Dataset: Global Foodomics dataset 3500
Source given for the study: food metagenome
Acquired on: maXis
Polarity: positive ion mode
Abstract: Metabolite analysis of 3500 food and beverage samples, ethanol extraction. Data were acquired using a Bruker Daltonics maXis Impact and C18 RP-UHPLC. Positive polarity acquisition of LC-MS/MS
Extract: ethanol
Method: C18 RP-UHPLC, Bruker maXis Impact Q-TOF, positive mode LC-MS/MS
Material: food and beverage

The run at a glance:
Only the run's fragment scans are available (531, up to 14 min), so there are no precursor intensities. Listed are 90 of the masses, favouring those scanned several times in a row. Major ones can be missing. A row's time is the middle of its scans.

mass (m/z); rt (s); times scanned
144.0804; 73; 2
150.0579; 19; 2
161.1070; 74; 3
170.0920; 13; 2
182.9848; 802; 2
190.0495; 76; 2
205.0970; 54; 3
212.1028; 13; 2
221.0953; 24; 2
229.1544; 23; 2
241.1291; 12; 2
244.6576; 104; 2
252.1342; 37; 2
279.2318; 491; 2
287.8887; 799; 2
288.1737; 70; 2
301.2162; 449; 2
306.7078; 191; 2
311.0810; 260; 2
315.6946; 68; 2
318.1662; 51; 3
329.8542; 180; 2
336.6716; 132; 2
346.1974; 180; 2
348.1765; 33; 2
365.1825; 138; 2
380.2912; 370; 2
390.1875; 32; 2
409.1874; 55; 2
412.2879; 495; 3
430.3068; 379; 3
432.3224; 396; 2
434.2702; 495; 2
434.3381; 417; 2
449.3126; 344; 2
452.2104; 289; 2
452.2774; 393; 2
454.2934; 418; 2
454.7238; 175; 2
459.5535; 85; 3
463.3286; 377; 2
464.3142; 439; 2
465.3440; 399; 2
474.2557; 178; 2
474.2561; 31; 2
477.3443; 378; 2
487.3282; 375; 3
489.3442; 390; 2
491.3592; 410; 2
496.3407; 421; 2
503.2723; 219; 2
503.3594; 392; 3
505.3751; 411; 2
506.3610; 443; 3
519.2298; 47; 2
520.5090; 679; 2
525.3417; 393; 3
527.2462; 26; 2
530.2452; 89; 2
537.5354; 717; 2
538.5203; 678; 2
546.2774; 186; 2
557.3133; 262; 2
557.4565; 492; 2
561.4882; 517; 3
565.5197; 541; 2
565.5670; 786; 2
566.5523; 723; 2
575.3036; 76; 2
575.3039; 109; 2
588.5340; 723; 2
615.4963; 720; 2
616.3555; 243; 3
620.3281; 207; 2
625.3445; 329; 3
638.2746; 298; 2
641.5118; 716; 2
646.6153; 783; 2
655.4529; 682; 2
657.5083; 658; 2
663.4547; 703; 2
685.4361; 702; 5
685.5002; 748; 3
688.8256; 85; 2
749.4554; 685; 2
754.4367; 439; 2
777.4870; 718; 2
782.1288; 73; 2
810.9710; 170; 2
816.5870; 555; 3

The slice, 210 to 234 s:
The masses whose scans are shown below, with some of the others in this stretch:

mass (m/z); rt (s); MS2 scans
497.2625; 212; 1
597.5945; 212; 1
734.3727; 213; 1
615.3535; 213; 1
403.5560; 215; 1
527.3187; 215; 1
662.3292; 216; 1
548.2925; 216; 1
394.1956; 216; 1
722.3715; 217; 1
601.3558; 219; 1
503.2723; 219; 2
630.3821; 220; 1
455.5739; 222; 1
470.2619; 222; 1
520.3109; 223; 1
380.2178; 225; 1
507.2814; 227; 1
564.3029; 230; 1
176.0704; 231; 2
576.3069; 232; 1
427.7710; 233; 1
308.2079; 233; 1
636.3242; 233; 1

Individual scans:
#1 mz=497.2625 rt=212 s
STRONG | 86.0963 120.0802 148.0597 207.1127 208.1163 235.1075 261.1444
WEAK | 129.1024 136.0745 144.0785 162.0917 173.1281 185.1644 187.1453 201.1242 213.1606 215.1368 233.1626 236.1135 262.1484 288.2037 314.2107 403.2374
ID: Small ions: 120.0802 C8H10N+, 86.0963 C5H12N+. Often a marker: 120.0802 (phenylalanine immonium); isomers are possible. No formula scored well. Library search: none.

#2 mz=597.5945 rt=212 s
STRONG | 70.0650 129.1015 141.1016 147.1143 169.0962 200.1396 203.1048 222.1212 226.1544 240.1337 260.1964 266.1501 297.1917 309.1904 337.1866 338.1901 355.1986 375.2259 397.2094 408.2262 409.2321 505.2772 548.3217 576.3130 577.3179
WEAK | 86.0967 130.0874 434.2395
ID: Small ions: 86.0967 C5H12N+, 70.0650 C4H8N+. Often a marker: 70.0650 (proline immonium); isomers are possible. No formula scored well. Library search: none.

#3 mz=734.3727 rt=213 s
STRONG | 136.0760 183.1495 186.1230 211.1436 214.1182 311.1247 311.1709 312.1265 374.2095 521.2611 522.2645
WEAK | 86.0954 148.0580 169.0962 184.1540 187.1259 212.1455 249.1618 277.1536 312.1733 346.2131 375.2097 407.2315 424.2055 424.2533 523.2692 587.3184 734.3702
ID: C34H52N7O11+; most likely C34H51N7O11 as [M+H]+. No structure assigned.
Assigned peaks:
- m/z 136.0760 C8H10NO+
- m/z 169.0962 C8H13N2O2+
- m/z 183.1495 C10H19N2O+
- m/z 186.1230 C8H16N3O2+
- m/z 211.1436 C11H19N2O2+
- m/z 214.1182 C9H16N3O3+
- m/z 277.1536 C15H21N2O3+
- m/z 734.3702 C34H52N7O11+ (precursor)

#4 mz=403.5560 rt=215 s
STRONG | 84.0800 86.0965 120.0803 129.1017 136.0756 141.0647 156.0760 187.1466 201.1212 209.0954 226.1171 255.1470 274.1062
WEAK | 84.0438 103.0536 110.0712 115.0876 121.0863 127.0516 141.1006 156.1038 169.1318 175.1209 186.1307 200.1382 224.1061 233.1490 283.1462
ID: Small ions: 156.0760 C6H10N3O2+, 141.0647 C6H9N2O2+, 120.0803 C8H10N+, 103.0536 C8H7+, 86.0965 C5H12N+, 84.0800 C5H10N+, 84.0438 C4H6NO+. Often a marker: 120.0803 (phenylalanine immonium), 86.0965 (leucine or isoleucine immonium), 84.0800 (lysine or pipecolate immonium); isomers are possible. No formula scored well. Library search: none.

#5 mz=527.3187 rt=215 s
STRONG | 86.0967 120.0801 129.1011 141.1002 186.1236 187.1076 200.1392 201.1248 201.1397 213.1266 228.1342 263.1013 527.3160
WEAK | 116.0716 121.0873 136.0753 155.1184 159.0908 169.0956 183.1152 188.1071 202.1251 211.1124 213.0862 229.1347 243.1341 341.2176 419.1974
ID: Tentative composition C24H43N6O7+.
Assigned peaks:
- m/z 86.0967 C5H12N+
- m/z 120.0801 C8H10N+
- m/z 136.0753 C8H10NO+
- m/z 155.1184 C8H15N2O+
- m/z 159.0908 C10H11N2+
- m/z 186.1236 C8H16N3O2+
- m/z 187.1076 C8H15N2O3+
- m/z 188.1071 C12H14NO+
- m/z 200.1392 C9H18N3O2+
- m/z 201.1248 C12H15N3+•
- m/z 211.1124 C15H15O+
- m/z 213.0862 C9H13N2O4+
- m/z 213.1266 C15H17O+
- m/z 228.1342 C10H18N3O3+
- m/z 263.1013 C13H15N2O4+
- m/z 341.2176 C16H29N4O4+
- m/z 527.3160 C24H43N6O7+ (precursor)

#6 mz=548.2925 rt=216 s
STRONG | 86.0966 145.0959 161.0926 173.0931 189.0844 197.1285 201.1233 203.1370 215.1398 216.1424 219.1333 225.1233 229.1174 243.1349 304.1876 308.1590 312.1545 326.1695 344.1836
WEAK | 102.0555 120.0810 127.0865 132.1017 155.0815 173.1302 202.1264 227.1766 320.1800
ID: C23H42N5O10+; most likely C23H41N5O10 as [M+H]+. No structure assigned.
Assigned peaks:
- m/z 86.0966 C5H12N+
- m/z 102.0555 C4H8NO2+
- m/z 120.0810 C8H10N+
- m/z 127.0865 C6H11N2O+
- m/z 132.1017 C6H14NO2+
- m/z 155.0815 C7H11N2O2+
- m/z 161.0926 C6H13N2O3+
- m/z 197.1285 C10H17N2O2+
- m/z 201.1233 C9H17N2O3+
- m/z 215.1398 C10H19N2O3+
- m/z 219.1333 C9H19N2O4+
- m/z 225.1233 C11H17N2O3+
- m/z 229.1174 C10H17N2O4+
- m/z 243.1349 C11H19N2O4+
- m/z 308.1590 C15H22N3O4+
- m/z 312.1545 C14H22N3O5+
- m/z 320.1800 C13H26N3O6+
- m/z 326.1695 C15H24N3O5+
- m/z 344.1836 C20H26NO4+

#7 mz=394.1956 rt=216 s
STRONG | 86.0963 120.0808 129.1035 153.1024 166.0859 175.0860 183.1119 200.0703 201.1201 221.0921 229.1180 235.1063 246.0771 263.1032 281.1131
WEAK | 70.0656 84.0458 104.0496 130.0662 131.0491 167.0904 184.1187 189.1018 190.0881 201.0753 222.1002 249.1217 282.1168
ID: C19H28N3O6+; most likely C19H27N3O6 as [M+H]+. No structure assigned.
Assigned peaks:
- m/z 70.0656 C4H8N+
- m/z 86.0963 C5H12N+
- m/z 104.0496 C7H6N+
- m/z 120.0808 C8H10N+
- m/z 131.0491 C9H7O+
- m/z 153.1024 C8H13N2O+
- m/z 166.0859 C9H12NO2+
- m/z 175.0860 C10H11N2O+
- m/z 183.1119 C9H15N2O2+
- m/z 189.1018 C11H13N2O+
- m/z 200.0703 C12H10NO2+
- m/z 221.0921 C11H13N2O3+
- m/z 229.1180 C10H17N2O4+
- m/z 235.1063 C12H15N2O3+
- m/z 246.0771 C13H12NO4+
- m/z 249.1217 C13H17N2O3+
- m/z 263.1032 C13H15N2O4+
- m/z 281.1131 C13H17N2O5+

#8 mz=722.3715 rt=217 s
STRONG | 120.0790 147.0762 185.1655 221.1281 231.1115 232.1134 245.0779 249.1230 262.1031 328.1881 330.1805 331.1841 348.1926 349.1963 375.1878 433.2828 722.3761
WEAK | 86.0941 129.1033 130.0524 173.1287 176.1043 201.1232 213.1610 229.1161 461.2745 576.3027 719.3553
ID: C33H52N7O11+; most likely C33H51N7O11 as [M+H]+. No structure assigned. Class: Carboxylic acids and derivatives.
Assigned peaks:
- m/z 147.0762 C5H11N2O3+
- m/z 173.1287 C8H17N2O2+
- m/z 185.1655 C10H21N2O+
- m/z 201.1232 C9H17N2O3+
- m/z 221.1281 C12H17N2O2+
- m/z 231.1115 C13H15N2O2+
- m/z 245.0779 C10H9N6O2+
- m/z 249.1230 C13H17N2O3+
- m/z 330.1805 C18H24N3O3+
- m/z 375.1878 C15H27N4O7+
- m/z 576.3027 C28H42N5O8+
- m/z 722.3761 C33H52N7O11+ (precursor)

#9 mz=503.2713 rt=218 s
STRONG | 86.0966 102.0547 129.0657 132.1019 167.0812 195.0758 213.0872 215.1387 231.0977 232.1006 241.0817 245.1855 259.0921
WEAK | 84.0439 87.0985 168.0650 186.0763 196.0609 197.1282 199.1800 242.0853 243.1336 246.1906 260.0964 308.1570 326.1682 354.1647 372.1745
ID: C22H39N4O9+; most likely C22H38N4O9 as [M+H]+. No structure assigned.
Assigned peaks:
- m/z 84.0439 C4H6NO+
- m/z 86.0966 C5H12N+
- m/z 102.0547 C4H8NO2+
- m/z 129.0657 C5H9N2O2+
- m/z 132.1019 C6H14NO2+
- m/z 167.0812 C8H11N2O2+
- m/z 168.0650 C8H10NO3+
- m/z 186.0763 C8H12NO4+
- m/z 195.0758 C9H11N2O3+
- m/z 197.1282 C10H17N2O2+
- m/z 213.0872 C9H13N2O4+
- m/z 215.1387 C10H19N2O3+
- m/z 231.0977 C9H15N2O5+
- m/z 241.0817 C10H13N2O5+
- m/z 243.1336 C11H19N2O4+
- m/z 245.1855 C12H25N2O3+
- m/z 259.0921 C10H15N2O6+
- m/z 354.1647 C16H24N3O6+
- m/z 372.1745 C16H26N3O7+

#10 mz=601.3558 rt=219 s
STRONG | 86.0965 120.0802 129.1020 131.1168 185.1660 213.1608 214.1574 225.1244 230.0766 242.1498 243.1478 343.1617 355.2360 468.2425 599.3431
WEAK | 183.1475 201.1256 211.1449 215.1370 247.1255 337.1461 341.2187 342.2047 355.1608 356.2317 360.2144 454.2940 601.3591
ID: Tentative composition C27H49N6O9+.
Structure candidates for C27H48N6O9 [M+H]+, most likely first:
- CCC(C)C(NC(=O)C(CCC(N)=O)NC(=O)C(N)CC(C)C)C(=O)NC(CCC(=O)O)C(=O)NC(C(=O)O)C(C)C (in silico) (5%)
- CCC(C)C(NC(=O)C(N)CC(C)C)C(=O)NC(C(=O)NC(C)C(=O)NC(C)C(=O)NC(CC(=O)O)C(=O)O)C(C)C (4%)
- CCC(CC)NC(=O)NC(C(=O)NC(CC(=O)NC)C(=O)NC(CC(=O)O)C(=O)NC(CC(C)C)C(=O)O)C(C)(C)C (4%)
- something else (87%)
Assigned peaks:
- m/z 86.0965 C5H12N+
- m/z 120.0802 C8H10N+
- m/z 129.1020 C6H13N2O+
- m/z 131.1168 C6H15N2O+
- m/z 211.1449 C11H19N2O2+
- m/z 225.1244 C14H15N3+•
- m/z 230.0766 C8H12N3O5+
- m/z 242.1498 C11H20N3O3+
- m/z 243.1478 C15H19N2O+
- m/z 337.1461 C10H21N6O7+
- m/z 341.2187 C16H29N4O4+
- m/z 343.1617 C14H23N4O6+
- m/z 355.1608 C15H23N4O6+
- m/z 355.2360 C19H33NO5+•
- m/z 468.2425 C21H34N5O7+
- m/z 601.3591 C27H49N6O9+ (precursor)

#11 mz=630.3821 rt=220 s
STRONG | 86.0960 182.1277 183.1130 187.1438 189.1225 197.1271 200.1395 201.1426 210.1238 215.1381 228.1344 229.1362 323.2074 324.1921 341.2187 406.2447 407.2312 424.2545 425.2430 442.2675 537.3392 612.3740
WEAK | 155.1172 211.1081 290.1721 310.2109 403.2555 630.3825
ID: C28H52N7O9+; most likely C28H51N7O9 as [M+H]+. No structure assigned.
Assigned peaks:
- m/z 86.0960 C5H12N+
- m/z 155.1172 C8H15N2O+
- m/z 182.1277 C9H16N3O+
- m/z 183.1130 C9H15N2O2+
- m/z 187.1438 C9H19N2O2+
- m/z 189.1225 C8H17N2O3+
- m/z 200.1395 C9H18N3O2+
- m/z 210.1238 C10H16N3O2+
- m/z 211.1081 C10H15N2O3+
- m/z 215.1381 C10H19N2O3+
- m/z 228.1344 C10H18N3O3+
- m/z 310.2109 C16H28N3O3+
- m/z 341.2187 C16H29N4O4+
- m/z 403.2555 C18H35N4O6+
- m/z 407.2312 C25H31N2O3+
- m/z 425.2430 C25H33N2O4+
- m/z 537.3392 C26H45N6O6+ (loss of C2H7NO3)
- m/z 612.3740 C28H50N7O8+ (loss of H2O)
- m/z 630.3825 C28H52N7O9+ (precursor)

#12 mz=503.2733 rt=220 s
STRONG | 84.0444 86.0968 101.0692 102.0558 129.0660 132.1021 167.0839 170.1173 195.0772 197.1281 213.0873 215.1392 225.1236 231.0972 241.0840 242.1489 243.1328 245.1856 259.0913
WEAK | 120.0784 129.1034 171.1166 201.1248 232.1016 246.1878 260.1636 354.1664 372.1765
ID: C22H39N4O9+; most likely C22H38N4O9 as [M+H]+. No structure assigned.
Assigned peaks:
- m/z 84.0444 C4H6NO+
- m/z 86.0968 C5H12N+
- m/z 102.0558 C4H8NO2+
- m/z 129.0660 C5H9N2O2+
- m/z 132.1021 C6H14NO2+
- m/z 170.1173 C9H16NO2+
- m/z 171.1166 C13H15+
- m/z 195.0772 C9H11N2O3+
- m/z 197.1281 C10H17N2O2+
- m/z 213.0873 C9H13N2O4+
- m/z 215.1392 C10H19N2O3+
- m/z 225.1236 C11H17N2O3+
- m/z 231.0972 C9H15N2O5+
- m/z 241.0840 C13H11N3O2+•
- m/z 242.1489 C11H20N3O3+
- m/z 243.1328 C11H19N2O4+
- m/z 245.1856 C12H25N2O3+
- m/z 259.0913 C10H15N2O6+
- m/z 260.1636 C16H22NO2+
- m/z 354.1664 C16H24N3O6+
- m/z 372.1765 C16H26N3O7+

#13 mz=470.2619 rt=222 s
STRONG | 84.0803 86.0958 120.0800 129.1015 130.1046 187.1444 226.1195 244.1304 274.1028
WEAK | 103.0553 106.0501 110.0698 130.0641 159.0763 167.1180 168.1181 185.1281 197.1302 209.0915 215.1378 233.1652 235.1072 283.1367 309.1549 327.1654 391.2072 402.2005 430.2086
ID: Tentative composition C21H36N5O7+. This spectrum alone may not be enough to confirm it.
Assigned peaks:
- m/z 84.0803 C5H10N+
- m/z 86.0958 C5H12N+
- m/z 106.0501 C3H8NO3+
- m/z 120.0800 C8H10N+
- m/z 129.1015 C6H13N2O+
- m/z 130.0641 C9H8N+
- m/z 159.0763 C6H11N2O3+
- m/z 167.1180 C9H15N2O+
- m/z 185.1281 C9H17N2O2+
- m/z 187.1444 C9H19N2O2+
- m/z 209.0915 C10H13N2O3+
- m/z 215.1378 C10H19N2O3+
- m/z 233.1652 C14H21N2O+
- m/z 235.1072 C12H15N2O3+
- m/z 274.1028 C10H16N3O6+
- m/z 309.1549 C14H21N4O4+
- m/z 327.1654 C14H23N4O5+

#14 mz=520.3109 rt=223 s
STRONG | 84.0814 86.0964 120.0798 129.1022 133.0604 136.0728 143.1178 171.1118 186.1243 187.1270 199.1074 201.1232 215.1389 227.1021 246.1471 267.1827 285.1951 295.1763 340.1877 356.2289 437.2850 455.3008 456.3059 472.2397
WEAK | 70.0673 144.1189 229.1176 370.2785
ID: Small ions: 129.1022 C6H13N2O+, 120.0798 C8H10N+, 86.0964 C5H12N+, 84.0814 C5H10N+. Often a marker: 86.0964 (leucine or isoleucine immonium); isomers are possible. No formula scored well. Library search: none.

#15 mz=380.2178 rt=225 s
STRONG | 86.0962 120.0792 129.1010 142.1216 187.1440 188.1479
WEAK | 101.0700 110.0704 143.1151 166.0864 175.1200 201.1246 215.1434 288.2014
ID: C19H30N3O5+; most likely C19H29N3O5 as [M+H]+. No structure assigned.
Structure candidates for C19H29N3O5 [M+H]+, most likely first:
- Thr-Ile-Phe, CCC(C)C(NC(=O)C(N)C(C)O)C(=O)NC(Cc1ccccc1)C(=O)O (44%)
- Thr-Leu-Phe, CC(C)CC(NC(=O)C(N)C(C)O)C(=O)NC(Cc1ccccc1)C(=O)O (7%)
- something else (49%)
Assigned peaks:
- m/z 86.0962 C5H12N+
- m/z 101.0700 C4H9N2O+
- m/z 110.0704 C5H8N3+
- m/z 142.1216 C8H16NO+
- m/z 166.0864 C9H12NO2+
- m/z 187.1440 C9H19N2O2+

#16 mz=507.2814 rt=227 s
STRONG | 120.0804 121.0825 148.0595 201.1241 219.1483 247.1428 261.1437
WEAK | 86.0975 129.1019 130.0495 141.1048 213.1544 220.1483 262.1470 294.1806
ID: C25H39N4O7+; most likely C25H38N4O7 as [M+H]+. No structure assigned. Class: Polypeptides.
Structure candidates for C25H38N4O7 [M+H]+, most likely first:
- CC(C)CC(NC(=O)C(NC(=O)C(N)Cc1ccccc1)C(C)C)C(=O)NC(CCC(=O)O)C(=O)O (in silico) (18%)
- CCC(C)C(NC(=O)C(NC(=O)C(N)Cc1ccccc1)C(C)C)C(=O)NC(CCC(=O)O)C(=O)O (in silico) (3%)
- something else (79%)
Assigned peaks:
- m/z 120.0804 C8H10N+
- m/z 129.1019 C6H13N2O+
- m/z 148.0595 C5H10NO4+
- m/z 201.1241 C9H17N2O3+
- m/z 219.1483 C13H19N2O+
- m/z 247.1428 C14H19N2O2+
- m/z 261.1437 C11H21N2O5+
- m/z 294.1806 C15H24N3O3+

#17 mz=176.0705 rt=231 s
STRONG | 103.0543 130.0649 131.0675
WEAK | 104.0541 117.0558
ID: [M+H]+ of C10H9NO2, probably Indole-3-acetic acid, O=C(O)Cc1c[nH]c2ccccc12.
Structure candidates for C10H9NO2 [M+H]+, most likely first:
- Indole-3-acetic acid, O=C(O)Cc1c[nH]c2ccccc12 (71%)
- something else (29%)
Assigned peaks:
- m/z 103.0543 C8H7+ (loss of C2H3NO2)
- m/z 130.0649 C9H8N+ indolylmethyl (quinolinium)

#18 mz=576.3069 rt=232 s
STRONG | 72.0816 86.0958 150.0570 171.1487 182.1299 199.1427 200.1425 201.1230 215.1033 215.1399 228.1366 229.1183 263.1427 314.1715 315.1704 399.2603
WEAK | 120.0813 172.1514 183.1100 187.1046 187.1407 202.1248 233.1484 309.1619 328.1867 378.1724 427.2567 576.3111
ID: C25H46N5O8S+; most likely C25H45N5O8S as [M+H]+. No structure assigned. Class: Carboxylic acids and derivatives.
Structure candidates for C25H45N5O8S [M+H]+, most likely first:
- CSCCC(NC(=O)C(CC(C)C)NC(=O)C(CC(=O)O)NC(=O)C(NC(=O)C(N)C(C)C)C(C)C)C(=O)O (in silico) (9%)
- CCC(C)C(NC(=O)C(CC(=O)O)NC(=O)C(NC(=O)C(N)C(C)C)C(C)C)C(=O)NC(CCSC)C(=O)O (in silico) (5%)
- something else (86%)
Assigned peaks:
- m/z 72.0816 C4H10N+
- m/z 86.0958 C5H12N+
- m/z 120.0813 C8H10N+
- m/z 171.1487 C9H19N2O+
- m/z 200.1425 C14H18N+
- m/z 201.1230 C9H17N2O3+
- m/z 215.1033 C9H15N2O4+
- m/z 215.1399 C10H19N2O3+
- m/z 229.1183 C10H17N2O4+
- m/z 233.1484 C10H21N2O4+
- m/z 314.1715 C14H24N3O5+
- m/z 328.1867 C15H26N3O5+
- m/z 399.2603 C19H35N4O5+
- m/z 576.3111 C25H46N5O8S+ (precursor)

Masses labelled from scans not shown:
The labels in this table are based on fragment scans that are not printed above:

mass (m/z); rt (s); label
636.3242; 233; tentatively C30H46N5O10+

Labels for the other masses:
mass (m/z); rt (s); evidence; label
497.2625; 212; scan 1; unknown
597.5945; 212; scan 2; unknown
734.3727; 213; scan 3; probably C34H51N7O11 [M+H]+
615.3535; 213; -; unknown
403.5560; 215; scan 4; unknown
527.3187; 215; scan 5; tentatively C24H43N6O7+
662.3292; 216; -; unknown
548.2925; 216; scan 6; probably C23H41N5O10 [M+H]+
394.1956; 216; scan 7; probably C19H27N3O6 [M+H]+
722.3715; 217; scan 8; probably C33H51N7O11 [M+H]+
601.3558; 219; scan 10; tentatively C27H49N6O9+
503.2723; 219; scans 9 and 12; probably C22H38N4O9 [M+H]+
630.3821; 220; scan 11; probably C28H51N7O9 [M+H]+
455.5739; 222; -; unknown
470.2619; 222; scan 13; tentatively C21H36N5O7+
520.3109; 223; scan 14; unknown
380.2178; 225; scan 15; probably C19H29N3O5 [M+H]+
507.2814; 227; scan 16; probably C25H38N4O7 [M+H]+
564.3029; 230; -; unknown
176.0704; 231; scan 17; likely Indole-3-acetic acid, C10H9NO2 [M+H]+
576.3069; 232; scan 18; probably C25H45N5O8S [M+H]+
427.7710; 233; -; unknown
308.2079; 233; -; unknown